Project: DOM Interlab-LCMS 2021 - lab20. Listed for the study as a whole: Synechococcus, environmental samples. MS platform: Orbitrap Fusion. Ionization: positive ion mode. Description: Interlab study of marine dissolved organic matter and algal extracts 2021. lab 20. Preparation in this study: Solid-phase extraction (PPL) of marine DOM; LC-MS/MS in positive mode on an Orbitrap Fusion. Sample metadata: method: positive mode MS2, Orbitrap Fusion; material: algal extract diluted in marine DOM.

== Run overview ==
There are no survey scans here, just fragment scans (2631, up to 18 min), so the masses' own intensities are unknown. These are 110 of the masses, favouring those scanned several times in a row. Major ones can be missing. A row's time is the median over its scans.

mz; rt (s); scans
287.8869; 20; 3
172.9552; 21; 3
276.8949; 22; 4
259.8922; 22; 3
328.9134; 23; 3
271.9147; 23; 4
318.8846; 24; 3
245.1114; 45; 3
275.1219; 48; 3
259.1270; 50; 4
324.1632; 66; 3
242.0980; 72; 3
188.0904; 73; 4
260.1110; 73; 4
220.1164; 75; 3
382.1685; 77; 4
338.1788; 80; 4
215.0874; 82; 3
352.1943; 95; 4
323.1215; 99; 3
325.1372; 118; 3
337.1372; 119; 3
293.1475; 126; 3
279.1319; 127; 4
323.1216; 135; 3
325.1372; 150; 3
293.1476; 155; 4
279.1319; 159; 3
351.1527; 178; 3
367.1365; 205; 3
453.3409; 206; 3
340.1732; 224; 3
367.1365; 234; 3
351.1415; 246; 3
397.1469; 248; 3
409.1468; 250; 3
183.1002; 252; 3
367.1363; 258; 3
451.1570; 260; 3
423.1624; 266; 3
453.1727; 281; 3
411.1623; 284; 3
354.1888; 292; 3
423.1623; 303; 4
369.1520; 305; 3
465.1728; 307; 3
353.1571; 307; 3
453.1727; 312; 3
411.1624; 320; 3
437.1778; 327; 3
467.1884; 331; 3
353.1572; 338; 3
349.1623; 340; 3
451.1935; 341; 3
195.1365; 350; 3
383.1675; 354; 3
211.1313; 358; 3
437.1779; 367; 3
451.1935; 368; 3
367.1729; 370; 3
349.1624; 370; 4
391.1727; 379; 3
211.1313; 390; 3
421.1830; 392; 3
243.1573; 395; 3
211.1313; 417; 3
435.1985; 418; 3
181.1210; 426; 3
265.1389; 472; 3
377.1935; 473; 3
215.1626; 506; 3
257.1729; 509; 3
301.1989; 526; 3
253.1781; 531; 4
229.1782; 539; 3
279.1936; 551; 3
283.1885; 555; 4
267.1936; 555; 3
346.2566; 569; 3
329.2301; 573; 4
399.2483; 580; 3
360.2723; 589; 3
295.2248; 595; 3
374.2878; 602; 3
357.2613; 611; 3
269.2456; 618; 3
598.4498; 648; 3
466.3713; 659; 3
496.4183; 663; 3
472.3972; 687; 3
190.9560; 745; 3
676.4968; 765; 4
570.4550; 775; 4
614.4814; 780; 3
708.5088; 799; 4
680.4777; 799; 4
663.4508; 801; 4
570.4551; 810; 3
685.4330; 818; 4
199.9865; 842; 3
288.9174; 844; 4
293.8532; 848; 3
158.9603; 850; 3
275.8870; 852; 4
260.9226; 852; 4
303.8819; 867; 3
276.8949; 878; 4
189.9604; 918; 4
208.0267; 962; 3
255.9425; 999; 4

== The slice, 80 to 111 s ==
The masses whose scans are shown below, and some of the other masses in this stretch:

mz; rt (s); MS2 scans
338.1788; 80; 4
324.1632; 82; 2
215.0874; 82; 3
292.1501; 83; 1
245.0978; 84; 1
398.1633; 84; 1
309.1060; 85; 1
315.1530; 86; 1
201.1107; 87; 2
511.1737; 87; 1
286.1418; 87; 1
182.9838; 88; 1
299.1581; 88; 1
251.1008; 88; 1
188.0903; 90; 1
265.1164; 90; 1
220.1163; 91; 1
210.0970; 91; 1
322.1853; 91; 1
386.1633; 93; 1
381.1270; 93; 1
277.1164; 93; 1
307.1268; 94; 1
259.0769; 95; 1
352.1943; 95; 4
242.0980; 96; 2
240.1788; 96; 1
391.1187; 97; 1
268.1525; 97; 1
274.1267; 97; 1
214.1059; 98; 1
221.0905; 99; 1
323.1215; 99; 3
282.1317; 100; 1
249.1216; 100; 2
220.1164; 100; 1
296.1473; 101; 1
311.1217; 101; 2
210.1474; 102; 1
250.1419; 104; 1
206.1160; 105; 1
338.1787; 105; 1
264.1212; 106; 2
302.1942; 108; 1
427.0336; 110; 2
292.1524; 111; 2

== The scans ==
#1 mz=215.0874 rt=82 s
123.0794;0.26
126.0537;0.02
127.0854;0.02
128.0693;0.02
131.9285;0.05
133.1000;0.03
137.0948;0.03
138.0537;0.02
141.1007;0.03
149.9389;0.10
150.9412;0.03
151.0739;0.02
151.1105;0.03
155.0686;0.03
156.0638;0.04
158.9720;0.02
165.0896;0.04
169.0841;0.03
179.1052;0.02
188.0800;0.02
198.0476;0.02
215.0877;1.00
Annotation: Small ions: 156.0638 C7H10NO3+, 141.1007 C7H13N2O+, 138.0537 C7H8NO2+.

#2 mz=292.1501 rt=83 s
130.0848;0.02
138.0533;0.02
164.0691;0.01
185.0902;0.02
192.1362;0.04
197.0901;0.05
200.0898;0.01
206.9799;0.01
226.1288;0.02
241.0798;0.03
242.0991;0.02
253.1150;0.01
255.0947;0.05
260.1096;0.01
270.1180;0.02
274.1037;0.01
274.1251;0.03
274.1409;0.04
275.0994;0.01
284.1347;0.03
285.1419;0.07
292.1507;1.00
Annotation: Small ions: 130.0848 C6H12NO2+.

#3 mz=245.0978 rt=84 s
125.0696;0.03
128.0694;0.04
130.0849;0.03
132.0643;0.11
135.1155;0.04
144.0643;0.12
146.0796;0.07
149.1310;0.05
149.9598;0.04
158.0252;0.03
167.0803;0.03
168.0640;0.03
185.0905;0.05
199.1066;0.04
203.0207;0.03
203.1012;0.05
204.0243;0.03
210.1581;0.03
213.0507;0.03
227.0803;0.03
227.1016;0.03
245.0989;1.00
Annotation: Small ions: 168.0640 C8H10NO3+, 167.0803 C8H11N2O2+, 128.0694 C6H10NO2+, 125.0696 C6H9N2O+.

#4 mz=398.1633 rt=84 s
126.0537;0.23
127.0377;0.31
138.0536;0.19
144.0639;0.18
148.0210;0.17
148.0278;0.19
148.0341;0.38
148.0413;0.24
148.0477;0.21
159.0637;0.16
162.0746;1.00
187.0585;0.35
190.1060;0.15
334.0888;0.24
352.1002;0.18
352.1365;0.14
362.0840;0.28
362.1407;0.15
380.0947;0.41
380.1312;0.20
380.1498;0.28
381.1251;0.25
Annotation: Losses from the precursor: 2 H2O to 362.1407. Small ions: 162.0746 C6H12NO4+, 144.0639 C6H10NO3+, 138.0536 C7H8NO2+, 127.0377 C6H7O3+, 126.0537 C6H8NO2+.

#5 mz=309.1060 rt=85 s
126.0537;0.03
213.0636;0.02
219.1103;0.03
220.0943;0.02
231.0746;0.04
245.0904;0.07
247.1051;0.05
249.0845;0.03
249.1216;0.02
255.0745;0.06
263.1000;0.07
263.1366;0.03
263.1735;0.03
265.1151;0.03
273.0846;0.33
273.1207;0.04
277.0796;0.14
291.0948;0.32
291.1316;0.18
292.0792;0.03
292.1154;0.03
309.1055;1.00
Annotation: C14H17N2O6+; most likely C14H16N2O6 as [M+H]+. No structure assigned.
Peak formulas, by exact mass: m/z 126.0537 C6H8NO2+ | m/z 213.0636 C12H9N2O2+ | m/z 219.1103 C12H15N2O2+ loss of C2H2O4 | m/z 220.0943 C12H14NO3+ loss of C2H3NO3 | m/z 231.0746 C12H11N2O3+ loss of C2H6O3 | m/z 245.0904 C13H13N2O3+ loss of CH2O2 + H2O | m/z 247.1051 C13H15N2O3+ loss of CH2O3 | m/z 249.0845 C12H13N2O4+ loss of C2H4O2 | m/z 255.0745 C14H11N2O3+ loss of 3 H2O | m/z 263.1000 C13H15N2O4+ loss of CH2O2 | m/z 265.1151 C13H17N2O4+ loss of CO2 | m/z 273.0846 C14H13N2O4+ loss of 2 H2O | m/z 277.0796 C13H13N2O5+ loss of CH4O | m/z 291.0948 C14H15N2O5+ loss of H2O | m/z 292.0792 C14H14NO6+ loss of NH3 | m/z 309.1055 precursor

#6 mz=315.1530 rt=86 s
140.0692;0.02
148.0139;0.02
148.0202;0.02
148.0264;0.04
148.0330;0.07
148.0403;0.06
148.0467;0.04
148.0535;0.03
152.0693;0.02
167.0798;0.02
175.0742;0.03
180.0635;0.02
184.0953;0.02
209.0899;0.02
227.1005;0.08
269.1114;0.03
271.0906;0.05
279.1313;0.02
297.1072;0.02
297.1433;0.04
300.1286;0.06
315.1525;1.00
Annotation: C14H23N2O6+; most likely C14H22N2O6 as [M+H]+. No structure assigned.
Peak formulas, by exact mass: m/z 140.0692 C7H10NO2+ | m/z 148.0264 C7H4N2O2+• | m/z 152.0693 C8H10NO2+ | m/z 167.0798 C8H11N2O2+ | m/z 175.0742 C11H11O2+ | m/z 180.0635 C9H10NO3+ | m/z 184.0953 C9H14NO3+ | m/z 209.0899 C10H13N2O3+ | m/z 227.1005 C10H15N2O4+ loss of C4H8O2 | m/z 269.1114 C12H17N2O5+ loss of C2H6O | m/z 271.0906 C11H15N2O6+ loss of C3H8 | m/z 279.1313 C14H19N2O4+ loss of 2 H2O | m/z 300.1286 C13H20N2O6+• | m/z 315.1525 precursor

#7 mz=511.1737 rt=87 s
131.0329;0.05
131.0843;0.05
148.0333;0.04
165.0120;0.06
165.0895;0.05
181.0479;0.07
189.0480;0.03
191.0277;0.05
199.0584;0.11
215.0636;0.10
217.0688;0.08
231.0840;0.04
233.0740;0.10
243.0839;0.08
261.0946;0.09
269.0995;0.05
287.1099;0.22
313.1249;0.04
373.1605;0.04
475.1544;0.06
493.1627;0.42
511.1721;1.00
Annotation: Losses from the precursor: H2O to 493.1627. Small ions: 131.0843 C10H11+, 131.0329 C5H7O4+.

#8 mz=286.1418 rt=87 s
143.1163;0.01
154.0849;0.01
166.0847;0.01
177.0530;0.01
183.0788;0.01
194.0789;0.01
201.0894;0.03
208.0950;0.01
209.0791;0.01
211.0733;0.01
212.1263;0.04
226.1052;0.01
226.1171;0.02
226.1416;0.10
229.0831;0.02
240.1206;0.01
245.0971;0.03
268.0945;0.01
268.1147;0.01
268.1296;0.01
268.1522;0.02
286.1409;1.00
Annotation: C17H20NO3+; most likely C17H19NO3 as [M+H]+. No structure assigned.

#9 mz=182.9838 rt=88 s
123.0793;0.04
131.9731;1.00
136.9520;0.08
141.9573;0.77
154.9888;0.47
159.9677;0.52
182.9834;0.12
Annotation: Reads as inorganic or metal-containing ion.

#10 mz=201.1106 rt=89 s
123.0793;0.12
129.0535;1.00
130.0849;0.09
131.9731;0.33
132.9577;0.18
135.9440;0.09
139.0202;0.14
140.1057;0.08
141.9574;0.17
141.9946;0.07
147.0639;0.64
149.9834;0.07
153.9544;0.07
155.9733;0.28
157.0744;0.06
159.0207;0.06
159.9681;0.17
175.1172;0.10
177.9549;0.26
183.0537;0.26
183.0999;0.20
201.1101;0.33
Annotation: C10H17O4+; most likely C10H16O4 as [M+H]+. No structure assigned.
Peak formulas, by exact mass: m/z 123.0793 C8H11O+ loss of C2H6O3 | m/z 129.0535 C6H9O3+ loss of C4H8O | m/z 147.0639 C6H11O4+ loss of C4H6 | m/z 183.0999 C10H15O3+ loss of H2O | m/z 201.1101 precursor

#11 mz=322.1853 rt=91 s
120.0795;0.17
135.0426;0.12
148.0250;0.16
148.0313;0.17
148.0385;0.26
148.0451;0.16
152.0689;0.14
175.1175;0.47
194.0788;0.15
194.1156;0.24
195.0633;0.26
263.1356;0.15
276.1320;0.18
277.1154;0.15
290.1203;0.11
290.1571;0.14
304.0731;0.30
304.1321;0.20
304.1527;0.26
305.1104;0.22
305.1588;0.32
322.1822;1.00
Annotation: Tentative composition C15H24N5O3+.
Peak formulas, by exact mass: m/z 120.0795 C8H10N+ | m/z 135.0426 C8H7O2+ | m/z 148.0385 C8H6NO2+ | m/z 152.0689 C8H10NO2+ | m/z 175.1175 C6H15N4O2+ | m/z 194.0788 C10H12NO3+ | m/z 194.1156 C11H16NO2+ | m/z 263.1356 C12H17N5O2+• | m/z 276.1320 C14H18N3O3+ loss of CH6N2 | m/z 305.1588 C15H21N4O3+ loss of NH3 | m/z 322.1822 precursor

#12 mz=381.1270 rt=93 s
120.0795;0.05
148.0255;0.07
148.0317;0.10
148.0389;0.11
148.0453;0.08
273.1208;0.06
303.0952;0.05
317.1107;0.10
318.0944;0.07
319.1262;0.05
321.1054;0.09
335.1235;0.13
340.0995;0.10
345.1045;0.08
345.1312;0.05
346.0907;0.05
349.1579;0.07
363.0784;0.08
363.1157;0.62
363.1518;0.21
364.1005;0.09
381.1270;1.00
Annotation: Tentative composition C17H21N2O8+. This scan alone may not settle the call.
Peak formulas, by exact mass: m/z 120.0795 C8H10N+ | m/z 148.0255 C7H4N2O2+• | m/z 148.0389 C8H6NO2+ | m/z 273.1208 C15H17N2O3+ | m/z 303.0952 C15H15N2O5+ loss of C2H6O3 | m/z 317.1107 C16H17N2O5+ loss of CH2O2 + H2O | m/z 318.0944 C16H16NO6+ loss of CH5NO2 | m/z 319.1262 C16H19N2O5+ loss of CH2O3 | m/z 321.1054 C15H17N2O6+ loss of C2H4O2 | m/z 340.0995 C15H18NO8+ loss of C2H3N | m/z 345.1045 C17H17N2O6+ loss of 2 H2O | m/z 363.1157 C17H19N2O7+ loss of H2O | m/z 364.1005 C17H18NO8+ loss of NH3 | m/z 381.1270 precursor

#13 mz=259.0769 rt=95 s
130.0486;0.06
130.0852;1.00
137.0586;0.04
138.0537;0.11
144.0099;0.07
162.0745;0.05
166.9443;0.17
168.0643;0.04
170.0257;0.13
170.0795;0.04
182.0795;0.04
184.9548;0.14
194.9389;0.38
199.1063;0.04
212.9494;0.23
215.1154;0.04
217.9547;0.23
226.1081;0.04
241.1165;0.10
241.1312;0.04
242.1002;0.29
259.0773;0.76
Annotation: Not annotated.

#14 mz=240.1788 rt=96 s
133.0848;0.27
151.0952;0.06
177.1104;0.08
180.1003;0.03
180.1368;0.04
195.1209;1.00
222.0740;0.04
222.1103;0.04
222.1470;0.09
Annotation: Losses from the precursor: C2H7N to 195.1209. Small ions: 151.0952 C6H15O4+.

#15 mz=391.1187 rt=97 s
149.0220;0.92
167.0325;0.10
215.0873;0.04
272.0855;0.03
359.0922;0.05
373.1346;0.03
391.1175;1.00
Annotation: C14H24NaO11+; most likely C14H24O11 as [M+Na]+. No structure assigned. Likely class: Organooxygen compounds. This ion alone may not settle the call.
Peak formulas, by exact mass: m/z 149.0220 C8H5O3+ | m/z 167.0325 C8H7O4+ | m/z 215.0873 C8H16NaO5+ | m/z 359.0922 C13H20NaO10+ loss of CH4O | m/z 391.1175 precursor

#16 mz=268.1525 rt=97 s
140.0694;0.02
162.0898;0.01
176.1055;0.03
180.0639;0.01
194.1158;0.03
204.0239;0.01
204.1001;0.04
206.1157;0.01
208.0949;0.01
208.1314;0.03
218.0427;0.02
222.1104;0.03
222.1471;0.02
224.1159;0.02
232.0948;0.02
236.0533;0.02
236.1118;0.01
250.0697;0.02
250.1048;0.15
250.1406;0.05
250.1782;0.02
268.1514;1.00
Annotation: The ion is C14H22NO4+.

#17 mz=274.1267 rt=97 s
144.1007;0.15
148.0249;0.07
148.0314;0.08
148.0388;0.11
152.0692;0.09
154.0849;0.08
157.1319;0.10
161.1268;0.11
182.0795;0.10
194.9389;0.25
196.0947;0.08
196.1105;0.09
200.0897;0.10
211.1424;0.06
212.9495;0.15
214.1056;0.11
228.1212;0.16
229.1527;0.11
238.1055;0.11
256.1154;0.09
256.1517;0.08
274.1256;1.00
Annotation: Tentative composition C12H20NO6+.
Structure candidates for C12H19NO6 [M+H]+, most likely first: Mycosporine-GABA, COC1=C(NCCCC(=O)O)CC(O)(CO)CC1=O 13% | COC(=O)CCC1(C)C(=O)NCC1(O)CC(=O)OC 4% | none of these 83%
Peak formulas, by exact mass: m/z 144.1007 C7H14NO2+ | m/z 148.0388 C8H6NO2+ | m/z 152.0692 C8H10NO2+ | m/z 154.0849 C8H12NO2+ | m/z 182.0795 C9H12NO3+ loss of C3H8O3 | m/z 196.0947 C10H14NO3+ loss of C2H6O3 | m/z 200.0897 C9H14NO4+ loss of C3H6O2 | m/z 214.1056 C10H16NO4+ loss of C2H4O2 | m/z 228.1212 C11H18NO4+ loss of CH2O2 | m/z 238.1055 C12H16NO4+ loss of 2 H2O | m/z 256.1154 C12H18NO5+ loss of H2O | m/z 274.1256 precursor

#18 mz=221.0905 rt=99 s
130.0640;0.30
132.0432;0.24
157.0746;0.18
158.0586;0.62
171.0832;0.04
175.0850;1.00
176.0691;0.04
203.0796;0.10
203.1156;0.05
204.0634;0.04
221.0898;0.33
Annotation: Tentatively Oxindolylalanine, NC(CC1C(=O)Nc2ccccc21)C(=O)O (C11H12N2O3, [M+H]+). Likely class: Indoles and derivatives.
Structure candidates for C11H12N2O3 [M+H]+, most likely first: Oxindolylalanine, NC(CC1C(=O)Nc2ccccc21)C(=O)O 64% | O=C(O)C1CC2c3ccccc3NOC2N1 4% | 2-(3-amino-2-oxo-3,4-dihydro-1H-quinolin-4-yl)acetic acid, NC1C(=O)Nc2ccccc2C1CC(=O)O 4% | O=C(O)C1CC2(O)c3ccccc3NC2N1 3% | none of these 25%
Peak formulas, by exact mass: m/z 130.0640 C9H8N+ loss of C2H5NO3 | m/z 132.0432 C8H6NO+ loss of C3H7NO2 | m/z 157.0746 C10H9N2+ loss of CH2O2 + H2O | m/z 158.0586 C10H8NO+ loss of CH5NO2 | m/z 175.0850 C10H11N2O+ loss of CH2O2 | m/z 203.0796 C11H11N2O2+ loss of H2O | m/z 221.0898 precursor

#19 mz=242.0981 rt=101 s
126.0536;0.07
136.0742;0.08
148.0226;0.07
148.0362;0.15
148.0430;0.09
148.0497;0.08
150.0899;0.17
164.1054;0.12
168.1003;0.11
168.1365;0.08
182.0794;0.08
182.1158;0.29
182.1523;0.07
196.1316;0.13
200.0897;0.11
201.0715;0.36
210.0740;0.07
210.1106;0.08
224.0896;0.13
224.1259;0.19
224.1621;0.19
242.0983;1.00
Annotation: The ion is C9H17NNaO5+. This ion alone may not settle the call.

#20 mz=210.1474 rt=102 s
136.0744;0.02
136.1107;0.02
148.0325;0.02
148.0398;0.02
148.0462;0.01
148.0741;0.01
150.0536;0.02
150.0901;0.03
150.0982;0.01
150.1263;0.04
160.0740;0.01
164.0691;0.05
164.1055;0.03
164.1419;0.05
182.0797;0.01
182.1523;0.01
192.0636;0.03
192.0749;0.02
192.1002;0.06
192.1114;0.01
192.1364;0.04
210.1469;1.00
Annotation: C12H20NO2+; most likely C12H19NO2 as [M+H]+. No structure assigned.
Peak formulas, by exact mass: m/z 136.0744 C8H10NO+ loss of C4H10O | m/z 136.1107 C9H14N+ loss of C3H6O2 | m/z 148.0741 C9H10NO+ | m/z 150.0901 C9H12NO+ loss of C3H8O | m/z 150.1263 C10H16N+ loss of C2H4O2 | m/z 164.1055 C10H14NO+ loss of C2H6O | m/z 164.1419 C11H18N+ loss of CH2O2 | m/z 182.1523 C11H20NO+ loss of CO | m/z 192.1364 C12H18NO+ loss of H2O | m/z 210.1469 precursor

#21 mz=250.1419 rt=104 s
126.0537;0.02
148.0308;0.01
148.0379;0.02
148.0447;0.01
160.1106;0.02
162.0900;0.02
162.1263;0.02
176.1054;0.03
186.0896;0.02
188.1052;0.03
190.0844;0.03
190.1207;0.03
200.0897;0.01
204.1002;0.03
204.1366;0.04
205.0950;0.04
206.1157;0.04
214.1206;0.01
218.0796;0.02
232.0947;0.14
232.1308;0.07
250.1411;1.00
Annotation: The ion is C14H20NO3+.
Peak formulas, by exact mass: m/z 126.0537 C6H8NO2+ | m/z 148.0379 C8H6NO2+ | m/z 160.1106 C11H14N+ loss of C3H6O3 | m/z 162.0900 C10H12NO+ loss of C4H8O2 | m/z 162.1263 C11H16N+ loss of C3H4O3 | m/z 176.1054 C11H14NO+ loss of C3H6O2 | m/z 186.0896 C12H12NO+ | m/z 188.1052 C12H14NO+ loss of C2H6O2 | m/z 190.0844 C11H12NO2+ loss of C3H8O | m/z 190.1207 C12H16NO+ loss of C2H4O2 | m/z 204.1002 C12H14NO2+ loss of C2H6O | m/z 204.1366 C13H18NO+ loss of CH2O2 | m/z 206.1157 C12H16NO2+ loss of C2H4O | m/z 214.1206 C14H16NO+ loss of 2 H2O | m/z 232.1308 C14H18NO2+ loss of H2O | m/z 250.1411 precursor

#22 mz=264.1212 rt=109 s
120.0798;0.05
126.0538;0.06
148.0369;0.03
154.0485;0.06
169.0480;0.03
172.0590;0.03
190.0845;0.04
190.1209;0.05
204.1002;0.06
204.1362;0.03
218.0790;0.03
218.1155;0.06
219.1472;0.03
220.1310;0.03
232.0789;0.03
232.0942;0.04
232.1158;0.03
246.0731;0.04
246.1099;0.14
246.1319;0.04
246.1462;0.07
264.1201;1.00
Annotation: The ion is C14H18NO4+.
Peak formulas, by exact mass: m/z 120.0798 C8H10N+ | m/z 126.0538 C6H8NO2+ | m/z 154.0485 C7H8NO3+ | m/z 169.0480 C8H9O4+ loss of C6H9N | m/z 172.0590 C7H10NO4+ loss of C7H8 | m/z 190.0845 C11H12NO2+ loss of C3H6O2 | m/z 190.1209 C12H16NO+ loss of C2H2O3 | m/z 204.1002 C12H14NO2+ loss of C2H4O2 | m/z 218.0790 C12H12NO3+ loss of C2H6O | m/z 218.1155 C13H16NO2+ loss of CH2O2 | m/z 220.1310 C13H18NO2+ loss of CO2 | m/z 232.0942 C13H14NO3+ loss of CH4O | m/z 246.1099 C14H16NO3+ loss of H2O | m/z 264.1201 precursor

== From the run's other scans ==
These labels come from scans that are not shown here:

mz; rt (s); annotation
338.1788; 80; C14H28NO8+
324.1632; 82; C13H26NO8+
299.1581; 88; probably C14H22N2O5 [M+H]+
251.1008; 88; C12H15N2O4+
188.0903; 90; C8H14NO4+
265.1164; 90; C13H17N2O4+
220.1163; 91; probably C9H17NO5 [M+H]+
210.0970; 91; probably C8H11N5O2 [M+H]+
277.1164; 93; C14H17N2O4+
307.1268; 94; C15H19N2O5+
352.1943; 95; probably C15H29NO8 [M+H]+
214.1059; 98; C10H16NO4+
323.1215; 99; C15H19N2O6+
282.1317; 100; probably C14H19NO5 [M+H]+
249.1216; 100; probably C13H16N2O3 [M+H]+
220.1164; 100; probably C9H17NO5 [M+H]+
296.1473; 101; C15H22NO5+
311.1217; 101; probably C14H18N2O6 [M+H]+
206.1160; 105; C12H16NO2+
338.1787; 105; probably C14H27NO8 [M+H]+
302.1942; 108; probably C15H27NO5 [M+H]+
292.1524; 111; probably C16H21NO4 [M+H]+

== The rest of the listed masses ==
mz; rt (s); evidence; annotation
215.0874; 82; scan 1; no label
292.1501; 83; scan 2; no label
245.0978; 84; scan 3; no label
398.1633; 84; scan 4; no label
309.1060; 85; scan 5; probably C14H16N2O6 [M+H]+
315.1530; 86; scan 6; probably C14H22N2O6 [M+H]+
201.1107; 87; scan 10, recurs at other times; probably C10H16O4 [M+H]+ (perhaps background, or a peak's tail)
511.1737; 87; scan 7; no label
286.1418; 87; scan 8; probably C17H19NO3 [M+H]+
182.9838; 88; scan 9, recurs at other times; probably an inorganic or metal-containing ion (perhaps background, or a peak's tail)
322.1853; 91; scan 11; tentatively C15H24N5O3+
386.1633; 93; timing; probably [M+NH4]+ of the molecule that gives 391.1187 (C14H24O11)
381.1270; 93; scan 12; tentatively C17H21N2O8+
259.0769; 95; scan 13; no label
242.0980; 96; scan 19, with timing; probably [M+Na]+ of the molecule that gives 220.1163 (C9H17NO5)
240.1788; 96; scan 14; no label
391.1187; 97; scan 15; probably C14H24O11 [M+Na]+
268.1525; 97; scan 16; probably C14H22NO4+
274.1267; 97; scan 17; tentatively C12H20NO6+
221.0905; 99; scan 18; tentatively Oxindolylalanine, C11H12N2O3 [M+H]+
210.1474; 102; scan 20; probably C12H19NO2 [M+H]+
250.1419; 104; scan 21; C14H20NO3+
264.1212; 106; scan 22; C14H18NO4+
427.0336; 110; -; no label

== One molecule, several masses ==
- At 91 s, 2 masses probably come from one molecule, C9H17NO5: 220.1163 [M+H]+ and 242.0980 [M+Na]+.
- At 97 s, 2 masses probably come from one molecule, C14H24O11: 391.1187 [M+Na]+ and 386.1633 [M+NH4]+.